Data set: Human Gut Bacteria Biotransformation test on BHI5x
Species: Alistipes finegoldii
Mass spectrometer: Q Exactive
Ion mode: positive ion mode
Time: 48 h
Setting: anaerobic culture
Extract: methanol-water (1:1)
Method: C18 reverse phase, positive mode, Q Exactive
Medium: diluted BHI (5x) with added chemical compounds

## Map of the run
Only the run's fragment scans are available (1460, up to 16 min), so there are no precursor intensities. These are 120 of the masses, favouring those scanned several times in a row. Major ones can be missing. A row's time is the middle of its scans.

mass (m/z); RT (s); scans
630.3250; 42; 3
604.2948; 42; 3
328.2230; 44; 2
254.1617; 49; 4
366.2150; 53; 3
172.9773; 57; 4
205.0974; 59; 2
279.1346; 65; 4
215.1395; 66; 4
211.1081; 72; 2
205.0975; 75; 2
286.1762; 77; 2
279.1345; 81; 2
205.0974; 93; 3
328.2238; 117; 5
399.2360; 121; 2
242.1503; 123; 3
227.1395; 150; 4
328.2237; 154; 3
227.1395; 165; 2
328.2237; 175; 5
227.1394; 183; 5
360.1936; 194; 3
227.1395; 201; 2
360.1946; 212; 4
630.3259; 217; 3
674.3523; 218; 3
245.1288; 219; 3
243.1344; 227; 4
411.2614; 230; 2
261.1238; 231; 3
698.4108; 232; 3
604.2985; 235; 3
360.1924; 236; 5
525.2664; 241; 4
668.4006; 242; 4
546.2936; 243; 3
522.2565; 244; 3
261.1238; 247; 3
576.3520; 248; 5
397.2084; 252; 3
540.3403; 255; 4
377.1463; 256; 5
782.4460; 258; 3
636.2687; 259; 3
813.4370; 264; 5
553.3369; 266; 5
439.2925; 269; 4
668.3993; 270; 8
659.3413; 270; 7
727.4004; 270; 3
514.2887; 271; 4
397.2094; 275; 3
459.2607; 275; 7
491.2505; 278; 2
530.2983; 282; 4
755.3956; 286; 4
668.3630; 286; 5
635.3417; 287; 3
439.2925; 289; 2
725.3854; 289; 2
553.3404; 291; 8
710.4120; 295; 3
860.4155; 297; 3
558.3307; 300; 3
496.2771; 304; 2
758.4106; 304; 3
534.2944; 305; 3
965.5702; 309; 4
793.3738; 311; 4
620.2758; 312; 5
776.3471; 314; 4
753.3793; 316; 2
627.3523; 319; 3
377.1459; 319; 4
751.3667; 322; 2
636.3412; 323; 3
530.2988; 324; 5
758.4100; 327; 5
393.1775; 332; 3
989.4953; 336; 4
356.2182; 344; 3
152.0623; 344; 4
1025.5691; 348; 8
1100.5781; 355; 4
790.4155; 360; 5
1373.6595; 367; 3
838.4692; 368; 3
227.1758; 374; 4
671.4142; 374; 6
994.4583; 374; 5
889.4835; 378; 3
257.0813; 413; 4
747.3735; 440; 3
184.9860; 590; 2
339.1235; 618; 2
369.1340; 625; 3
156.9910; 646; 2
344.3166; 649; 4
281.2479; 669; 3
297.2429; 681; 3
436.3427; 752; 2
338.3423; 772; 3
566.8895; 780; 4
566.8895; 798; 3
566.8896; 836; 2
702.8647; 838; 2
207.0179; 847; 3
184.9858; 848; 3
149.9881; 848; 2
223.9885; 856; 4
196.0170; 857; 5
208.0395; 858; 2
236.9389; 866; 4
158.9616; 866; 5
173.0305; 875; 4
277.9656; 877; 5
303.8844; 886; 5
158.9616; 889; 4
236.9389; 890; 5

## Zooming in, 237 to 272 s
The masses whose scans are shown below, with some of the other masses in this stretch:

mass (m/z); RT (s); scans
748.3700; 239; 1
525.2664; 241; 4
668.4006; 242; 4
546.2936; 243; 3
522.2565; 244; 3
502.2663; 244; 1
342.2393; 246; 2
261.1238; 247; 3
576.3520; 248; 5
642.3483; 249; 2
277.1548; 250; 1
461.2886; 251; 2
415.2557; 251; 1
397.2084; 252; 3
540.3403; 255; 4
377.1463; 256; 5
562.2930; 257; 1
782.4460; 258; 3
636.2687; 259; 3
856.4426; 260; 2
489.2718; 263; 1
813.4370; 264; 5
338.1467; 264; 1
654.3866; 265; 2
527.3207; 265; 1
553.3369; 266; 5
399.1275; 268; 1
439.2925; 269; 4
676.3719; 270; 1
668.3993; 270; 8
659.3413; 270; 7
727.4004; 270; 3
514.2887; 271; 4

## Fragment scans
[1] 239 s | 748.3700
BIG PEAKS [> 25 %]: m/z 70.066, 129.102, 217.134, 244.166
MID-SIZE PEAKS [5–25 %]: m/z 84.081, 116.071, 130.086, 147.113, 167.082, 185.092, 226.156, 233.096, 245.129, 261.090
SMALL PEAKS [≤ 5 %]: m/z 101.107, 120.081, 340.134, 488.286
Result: Likely CSCCC(NC(=O)C(N)CCC(=O)O)C(=O)N1CCCC1C(=O)NC(Cc1ccccc1)C(=O)N1CCCC1C(=O)NC(CCCCN)C(=O)O or a close isomer (C35H53N7O9S, [M+H]+). Estimated probability 0.78. Likely class: Polypeptides.
Peak formulas, by exact mass: 245.129 C14H17N2O2+; 244.166 C11H22N3O3+; 226.156 C11H20N3O2+; 217.134 C13H17N2O+; 185.092 C8H13N2O3+; 167.082 C8H11N2O2+; 147.113 C6H15N2O2+; 130.086 C6H12NO2+; 129.102 C6H13N2O+; 116.071 C5H10NO2+; 101.107 C5H13N2+; 84.081 C5H10N+; 70.066 C4H8N+

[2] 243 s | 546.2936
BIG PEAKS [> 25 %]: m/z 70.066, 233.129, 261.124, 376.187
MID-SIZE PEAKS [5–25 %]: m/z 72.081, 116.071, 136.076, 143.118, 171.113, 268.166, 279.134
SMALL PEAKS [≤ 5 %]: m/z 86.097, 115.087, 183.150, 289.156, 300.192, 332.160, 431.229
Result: Tentatively CC(N)C(=O)NC(C(=O)N1CCCC1C(=O)NC(Cc1ccc(O)cc1)C(=O)N1CCCC1C(=O)O)C(C)C or a related isomer (C27H39N5O7, [M+H]+). Estimated probability 0.58.
Peak formulas, by exact mass: 376.187 C19H26N3O5+; 279.134 C14H19N2O4+; 268.166 C13H22N3O3+; 261.124 C14H17N2O3+; 233.129 C13H17N2O2+; 171.113 C8H15N2O2+; 143.118 C7H15N2O+; 136.076 C8H10NO+; 116.071 C5H10NO2+; 72.081 C4H10N+; 70.066 C4H8N+

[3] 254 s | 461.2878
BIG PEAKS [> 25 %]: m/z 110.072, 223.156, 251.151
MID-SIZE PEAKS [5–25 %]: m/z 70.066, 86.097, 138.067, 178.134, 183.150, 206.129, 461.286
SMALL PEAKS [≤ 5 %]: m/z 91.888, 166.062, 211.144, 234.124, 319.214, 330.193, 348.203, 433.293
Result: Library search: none. Ranked ion formulas (unconfirmed): C23H37N6O4+ 0.28. By mass alone: 138.067 C6H8N3O+, 110.072 C5H8N3+, 86.097 C5H12N+, 70.066 C4H8N+.

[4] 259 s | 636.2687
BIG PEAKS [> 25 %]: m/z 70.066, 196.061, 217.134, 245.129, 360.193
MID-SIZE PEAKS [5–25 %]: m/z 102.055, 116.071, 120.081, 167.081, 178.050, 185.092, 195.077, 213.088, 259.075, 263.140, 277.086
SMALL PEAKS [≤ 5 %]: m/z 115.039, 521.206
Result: C29H42N5O9S+; most likely C29H41N5O9S as [M+H]+. No structure assigned. Estimated probability 0.88.
Peak formulas, by exact mass: 263.140 C14H19N2O3+; 245.129 C14H17N2O2+; 217.134 C13H17N2O+; 213.088 C9H13N2O4+; 196.061 C9H10NO4+; 195.077 C9H11N2O3+; 185.092 C8H13N2O3+; 178.050 C9H8NO3+; 167.081 C8H11N2O2+; 120.081 C8H10N+; 116.071 C5H10NO2+; 115.039 C5H7O3+; 102.055 C4H8NO2+; 70.066 C4H8N+
Chance of each structure for C29H41N5O9S [M+H]+: 0.15 CS(=O)CCC(NC(=O)C(N)CCC(=O)O)C(=O)N1CCCC1C(=O)NC(Cc1ccccc1)C(=O)N1CCCC1C(=O)O (in silico); 0.85 other

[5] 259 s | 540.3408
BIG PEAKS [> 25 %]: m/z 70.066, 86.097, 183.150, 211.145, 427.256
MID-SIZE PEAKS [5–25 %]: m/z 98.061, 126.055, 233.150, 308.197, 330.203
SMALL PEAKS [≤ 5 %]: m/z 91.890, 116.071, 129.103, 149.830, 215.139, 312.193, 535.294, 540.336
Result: Tentatively CCC(C)C(N)C(=O)N1CCCC1C(=O)N1CCCC1C(=O)NC(CC(C)C)C(=O)NC(C(=O)O)C(C)O or a related isomer (C26H45N5O7, [M+H]+). Estimated probability 0.52.
Peak formulas, by exact mass: 540.336 C26H46N5O7+ precursor; 427.256 C20H35N4O6+; 330.203 C15H28N3O5+; 308.197 C16H26N3O3+; 233.150 C10H21N2O4+; 215.139 C10H19N2O3+; 211.145 C11H19N2O2+; 183.150 C10H19N2O+; 126.055 C6H8NO2+; 98.061 C5H8NO+; 86.097 C5H12N+; 70.066 C4H8N+
Chance of each structure for C26H45N5O7 [M+H]+: 0.28 CCC(C)C(N)C(=O)N1CCCC1C(=O)N1CCCC1C(=O)NC(CC(C)C)C(=O)NC(C(=O)O)C(C)O; 0.03 CCC(C)C(N)C(=O)N1CCCC1C(=O)N1CCCC1C(=O)NC(C(=O)NC(C(=O)O)C(C)O)C(C)CC (in silico); 0.03 CC(C)CC(N)C(=O)N1CCCC1C(=O)N1CCCC1C(=O)NC(CC(C)C)C(=O)NC(C(=O)O)C(C)O (in silico); 0.66 other

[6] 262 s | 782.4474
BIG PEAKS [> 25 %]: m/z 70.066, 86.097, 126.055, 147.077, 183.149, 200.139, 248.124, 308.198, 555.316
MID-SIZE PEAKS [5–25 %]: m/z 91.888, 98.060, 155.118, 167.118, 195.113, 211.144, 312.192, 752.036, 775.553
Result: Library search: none. No confident formula. By mass alone: 167.118 C9H15N2O+, 155.118 C8H15N2O+, 147.077 C5H11N2O3+, 126.055 C6H8NO2+, 98.060 C5H8NO+, 86.097 C5H12N+, 70.066 C4H8N+.

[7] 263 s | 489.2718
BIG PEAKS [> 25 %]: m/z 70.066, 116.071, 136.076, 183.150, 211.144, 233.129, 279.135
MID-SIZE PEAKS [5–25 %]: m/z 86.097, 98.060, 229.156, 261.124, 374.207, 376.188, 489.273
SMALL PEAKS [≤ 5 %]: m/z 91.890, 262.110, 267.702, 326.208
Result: Tentatively CC(C)CC(N)C(=O)N1CCCC1C(=O)NC(Cc1ccc(O)cc1)C(=O)N1CCCC1C(=O)O or a related isomer (C25H36N4O6, [M+H]+). Estimated probability 0.67.
Peak formulas, by exact mass: 489.273 C25H37N4O6+ precursor; 376.188 C19H26N3O5+; 374.207 C20H28N3O4+; 326.208 C16H28N3O4+; 279.135 C14H19N2O4+; 261.124 C14H17N2O3+; 233.129 C13H17N2O2+; 229.156 C11H21N2O3+; 211.144 C11H19N2O2+; 183.150 C10H19N2O+; 136.076 C8H10NO+; 116.071 C5H10NO2+; 98.060 C5H8NO+; 86.097 C5H12N+; 70.066 C4H8N+

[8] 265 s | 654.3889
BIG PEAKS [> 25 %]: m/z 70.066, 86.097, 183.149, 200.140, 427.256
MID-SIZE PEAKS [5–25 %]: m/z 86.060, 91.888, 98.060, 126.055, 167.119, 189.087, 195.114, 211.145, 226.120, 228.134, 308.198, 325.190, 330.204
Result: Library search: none. No confident formula. By mass alone: 126.055 C6H8NO2+, 98.060 C5H8NO+, 86.097 C5H12N+, 70.066 C4H8N+.

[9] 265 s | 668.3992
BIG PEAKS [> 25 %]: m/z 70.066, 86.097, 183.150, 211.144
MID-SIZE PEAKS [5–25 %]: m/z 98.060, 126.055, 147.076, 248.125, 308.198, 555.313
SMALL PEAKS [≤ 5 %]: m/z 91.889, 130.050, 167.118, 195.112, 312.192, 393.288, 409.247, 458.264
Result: Tentatively CCC(C)C(N)C(=O)N1CCCC1C(=O)N1CCCC1C(=O)NC(CC(C)C)C(=O)NC(C(=O)NC(CCC(N)=O)C(=O)O)C(C)O or a related isomer (C31H53N7O9, [M+H]+). Estimated probability 0.52.
Peak formulas, by exact mass: 308.198 C16H26N3O3+; 211.144 C11H19N2O2+; 183.150 C10H19N2O+; 147.076 C5H11N2O3+; 126.055 C6H8NO2+; 98.060 C5H8NO+; 86.097 C5H12N+; 70.066 C4H8N+
Chance of each structure for C31H53N7O9 [M+H]+: 0.20 CCC(C)C(N)C(=O)N1CCCC1C(=O)N1CCCC1C(=O)NC(CC(C)C)C(=O)NC(C(=O)NC(CCC(N)=O)C(=O)O)C(C)O; 0.80 other

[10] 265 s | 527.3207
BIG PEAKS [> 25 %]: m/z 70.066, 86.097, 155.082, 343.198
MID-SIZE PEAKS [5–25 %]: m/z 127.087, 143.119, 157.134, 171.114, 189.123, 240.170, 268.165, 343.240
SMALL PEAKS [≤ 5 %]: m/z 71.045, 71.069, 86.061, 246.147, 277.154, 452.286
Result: C24H43N6O7+; most likely C24H42N6O7 as [M+H]+. No structure assigned. Estimated probability 0.84.
Peak formulas, by exact mass: 343.198 C15H27N4O5+; 268.165 C13H22N3O3+; 240.170 C12H22N3O2+; 189.123 C8H17N2O3+; 157.134 C8H17N2O+; 155.082 C7H11N2O2+; 143.119 C7H15N2O+; 127.087 C6H11N2O+; 86.097 C5H12N+; 86.061 C4H8NO+; 70.066 C4H8N+

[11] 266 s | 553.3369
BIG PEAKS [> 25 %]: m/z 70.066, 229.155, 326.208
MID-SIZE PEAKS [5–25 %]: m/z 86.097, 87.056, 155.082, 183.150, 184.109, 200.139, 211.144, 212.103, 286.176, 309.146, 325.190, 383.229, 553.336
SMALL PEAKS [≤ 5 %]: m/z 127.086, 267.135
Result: C26H45N6O7+; most likely C26H44N6O7 as [M+H]+. No structure assigned. Estimated probability 0.86.
Peak formulas, by exact mass: 553.336 C26H45N6O7+ precursor; 383.229 C18H31N4O5+; 326.208 C16H28N3O4+; 309.146 C15H21N2O5+; 286.176 C13H24N3O4+; 229.155 C11H21N2O3+; 212.103 C9H14N3O3+; 211.144 C11H19N2O2+; 184.109 C8H14N3O2+; 183.150 C10H19N2O+; 155.082 C7H11N2O2+; 127.086 C6H11N2O+; 87.056 C3H7N2O+; 86.097 C5H12N+; 70.066 C4H8N+

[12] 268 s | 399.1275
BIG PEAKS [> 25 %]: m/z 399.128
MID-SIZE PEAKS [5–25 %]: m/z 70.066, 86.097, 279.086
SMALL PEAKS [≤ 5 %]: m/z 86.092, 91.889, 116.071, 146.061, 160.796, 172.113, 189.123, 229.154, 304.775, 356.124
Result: Tentatively Riboflavin, Cc1cc2nc3c(=O)[nH]c(=O)nc-3n(CC(O)C(O)C(O)CO)c2cc1C (C17H20N4O6, [M+Na]+). A better scan would help confirm this. Estimated probability 0.68.
Peak formulas, by exact mass: 399.128 C17H20N4NaO6+ precursor; 172.113 C12H14N+; 146.061 C9H8NO+; 116.071 C5H10NO2+; 86.097 C5H12N+; 70.066 C4H8N+
Chance of each structure for C17H20N4O6 [M+Na]+: 0.68 Riboflavin, Cc1cc2nc3c(=O)[nH]c(=O)nc-3n(CC(O)C(O)C(O)CO)c2cc1C; 0.32 other

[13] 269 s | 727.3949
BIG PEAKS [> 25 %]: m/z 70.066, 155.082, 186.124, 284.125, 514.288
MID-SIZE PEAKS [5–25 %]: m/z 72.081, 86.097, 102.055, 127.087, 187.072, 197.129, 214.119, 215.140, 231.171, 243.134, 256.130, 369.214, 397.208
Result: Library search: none. No confident formula. By mass alone: 155.082 C7H11N2O2+, 127.087 C6H11N2O+, 102.055 C4H8NO2+, 86.097 C5H12N+, 72.081 C4H10N+, 70.066 C4H8N+.

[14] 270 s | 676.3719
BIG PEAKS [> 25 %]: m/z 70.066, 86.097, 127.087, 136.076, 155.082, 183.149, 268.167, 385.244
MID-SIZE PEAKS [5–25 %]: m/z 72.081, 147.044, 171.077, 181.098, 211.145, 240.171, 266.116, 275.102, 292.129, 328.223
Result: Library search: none. Ranked ion formulas (unconfirmed): C37H50N5O7+ 0.08. By mass alone: 171.077 C7H11N2O3+, 155.082 C7H11N2O2+, 136.076 C8H10NO+, 127.087 C6H11N2O+, 86.097 C5H12N+, 72.081 C4H10N+, 70.066 C4H8N+.

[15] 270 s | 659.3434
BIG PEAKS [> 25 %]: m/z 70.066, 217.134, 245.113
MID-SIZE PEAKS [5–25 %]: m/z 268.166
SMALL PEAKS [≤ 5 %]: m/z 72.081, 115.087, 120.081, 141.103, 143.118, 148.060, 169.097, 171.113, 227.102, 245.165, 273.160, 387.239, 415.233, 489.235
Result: Tentatively CC(NC(=O)C(N)C(C)C)C(=O)N1CCCC1C(=O)NC(Cc1ccccc1)C(=O)N1CCCC1C(=O)NC(CCC(=O)O)C(=O)O or a related isomer (C32H46N6O9, [M+H]+). Estimated probability 0.65.
Peak formulas, by exact mass: 489.235 C24H33N4O7+; 268.166 C13H22N3O3+; 245.113 C10H17N2O5+; 217.134 C13H17N2O+; 171.113 C8H15N2O2+; 70.066 C4H8N+

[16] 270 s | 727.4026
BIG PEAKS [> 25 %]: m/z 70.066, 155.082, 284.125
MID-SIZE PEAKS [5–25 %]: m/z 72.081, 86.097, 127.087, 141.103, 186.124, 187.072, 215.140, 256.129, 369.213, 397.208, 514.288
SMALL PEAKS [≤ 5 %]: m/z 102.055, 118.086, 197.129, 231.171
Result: Ion formula probably C32H55N8O11+. Estimated probability 0.64.
Peak formulas, by exact mass: 514.288 C23H40N5O8+; 284.125 C12H18N3O5+; 231.171 C11H23N2O3+; 215.140 C10H19N2O3+; 197.129 C10H17N2O2+; 187.072 C7H11N2O4+; 186.124 C8H16N3O2+; 155.082 C7H11N2O2+; 141.103 C7H13N2O+; 127.087 C6H11N2O+; 118.086 C5H12NO2+; 102.055 C4H8NO2+; 86.097 C5H12N+; 72.081 C4H10N+; 70.066 C4H8N+

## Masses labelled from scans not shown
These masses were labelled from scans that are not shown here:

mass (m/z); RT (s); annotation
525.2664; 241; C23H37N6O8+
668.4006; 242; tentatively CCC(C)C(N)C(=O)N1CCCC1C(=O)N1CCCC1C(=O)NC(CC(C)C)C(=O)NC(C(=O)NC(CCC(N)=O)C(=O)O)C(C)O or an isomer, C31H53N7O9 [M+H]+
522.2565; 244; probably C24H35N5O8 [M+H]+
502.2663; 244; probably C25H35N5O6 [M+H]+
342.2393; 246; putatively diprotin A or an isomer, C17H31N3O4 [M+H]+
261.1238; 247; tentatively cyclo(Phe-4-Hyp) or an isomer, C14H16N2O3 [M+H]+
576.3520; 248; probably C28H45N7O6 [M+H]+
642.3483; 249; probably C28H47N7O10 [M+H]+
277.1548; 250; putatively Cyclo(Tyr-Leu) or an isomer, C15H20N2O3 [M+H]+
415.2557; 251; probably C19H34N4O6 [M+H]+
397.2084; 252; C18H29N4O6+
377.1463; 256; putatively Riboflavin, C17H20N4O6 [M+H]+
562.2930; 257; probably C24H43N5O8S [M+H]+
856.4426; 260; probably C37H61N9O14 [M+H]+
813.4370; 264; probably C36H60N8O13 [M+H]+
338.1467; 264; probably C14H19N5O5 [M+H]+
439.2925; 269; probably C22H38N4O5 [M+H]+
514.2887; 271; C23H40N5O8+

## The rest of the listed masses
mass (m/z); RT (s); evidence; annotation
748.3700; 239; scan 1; likely CSCCC(NC(=O)C(N)CCC(=O)O)C(=O)N1CCCC1C(=O)NC(Cc1ccccc1)C(=O)N1CCCC1C(=O)NC(CCCCN)C(=O)O or an isomer, C35H53N7O9S [M+H]+
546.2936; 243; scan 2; tentatively CC(N)C(=O)NC(C(=O)N1CCCC1C(=O)NC(Cc1ccc(O)cc1)C(=O)N1CCCC1C(=O)O)C(C)C or an isomer, C27H39N5O7 [M+H]+
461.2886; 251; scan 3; unassigned
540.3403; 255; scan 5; tentatively CCC(C)C(N)C(=O)N1CCCC1C(=O)N1CCCC1C(=O)NC(CC(C)C)C(=O)NC(C(=O)O)C(C)O or an isomer, C26H45N5O7 [M+H]+
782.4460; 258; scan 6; unassigned
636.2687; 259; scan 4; probably C29H41N5O9S [M+H]+
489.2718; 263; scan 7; tentatively CC(C)CC(N)C(=O)N1CCCC1C(=O)NC(Cc1ccc(O)cc1)C(=O)N1CCCC1C(=O)O or an isomer, C25H36N4O6 [M+H]+
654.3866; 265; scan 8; unassigned
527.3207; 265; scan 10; probably C24H42N6O7 [M+H]+
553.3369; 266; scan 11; probably C26H44N6O7 [M+H]+
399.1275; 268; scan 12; tentatively Riboflavin, C17H20N4O6 [M+Na]+
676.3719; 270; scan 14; unassigned
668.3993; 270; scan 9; tentatively CCC(C)C(N)C(=O)N1CCCC1C(=O)N1CCCC1C(=O)NC(CC(C)C)C(=O)NC(C(=O)NC(CCC(N)=O)C(=O)O)C(C)O or an isomer, C31H53N7O9 [M+H]+
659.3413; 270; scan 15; tentatively CC(NC(=O)C(N)C(C)C)C(=O)N1CCCC1C(=O)NC(Cc1ccccc1)C(=O)N1CCCC1C(=O)NC(CCC(=O)O)C(=O)O or an isomer, C32H46N6O9 [M+H]+
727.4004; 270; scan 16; tentatively C32H55N8O11+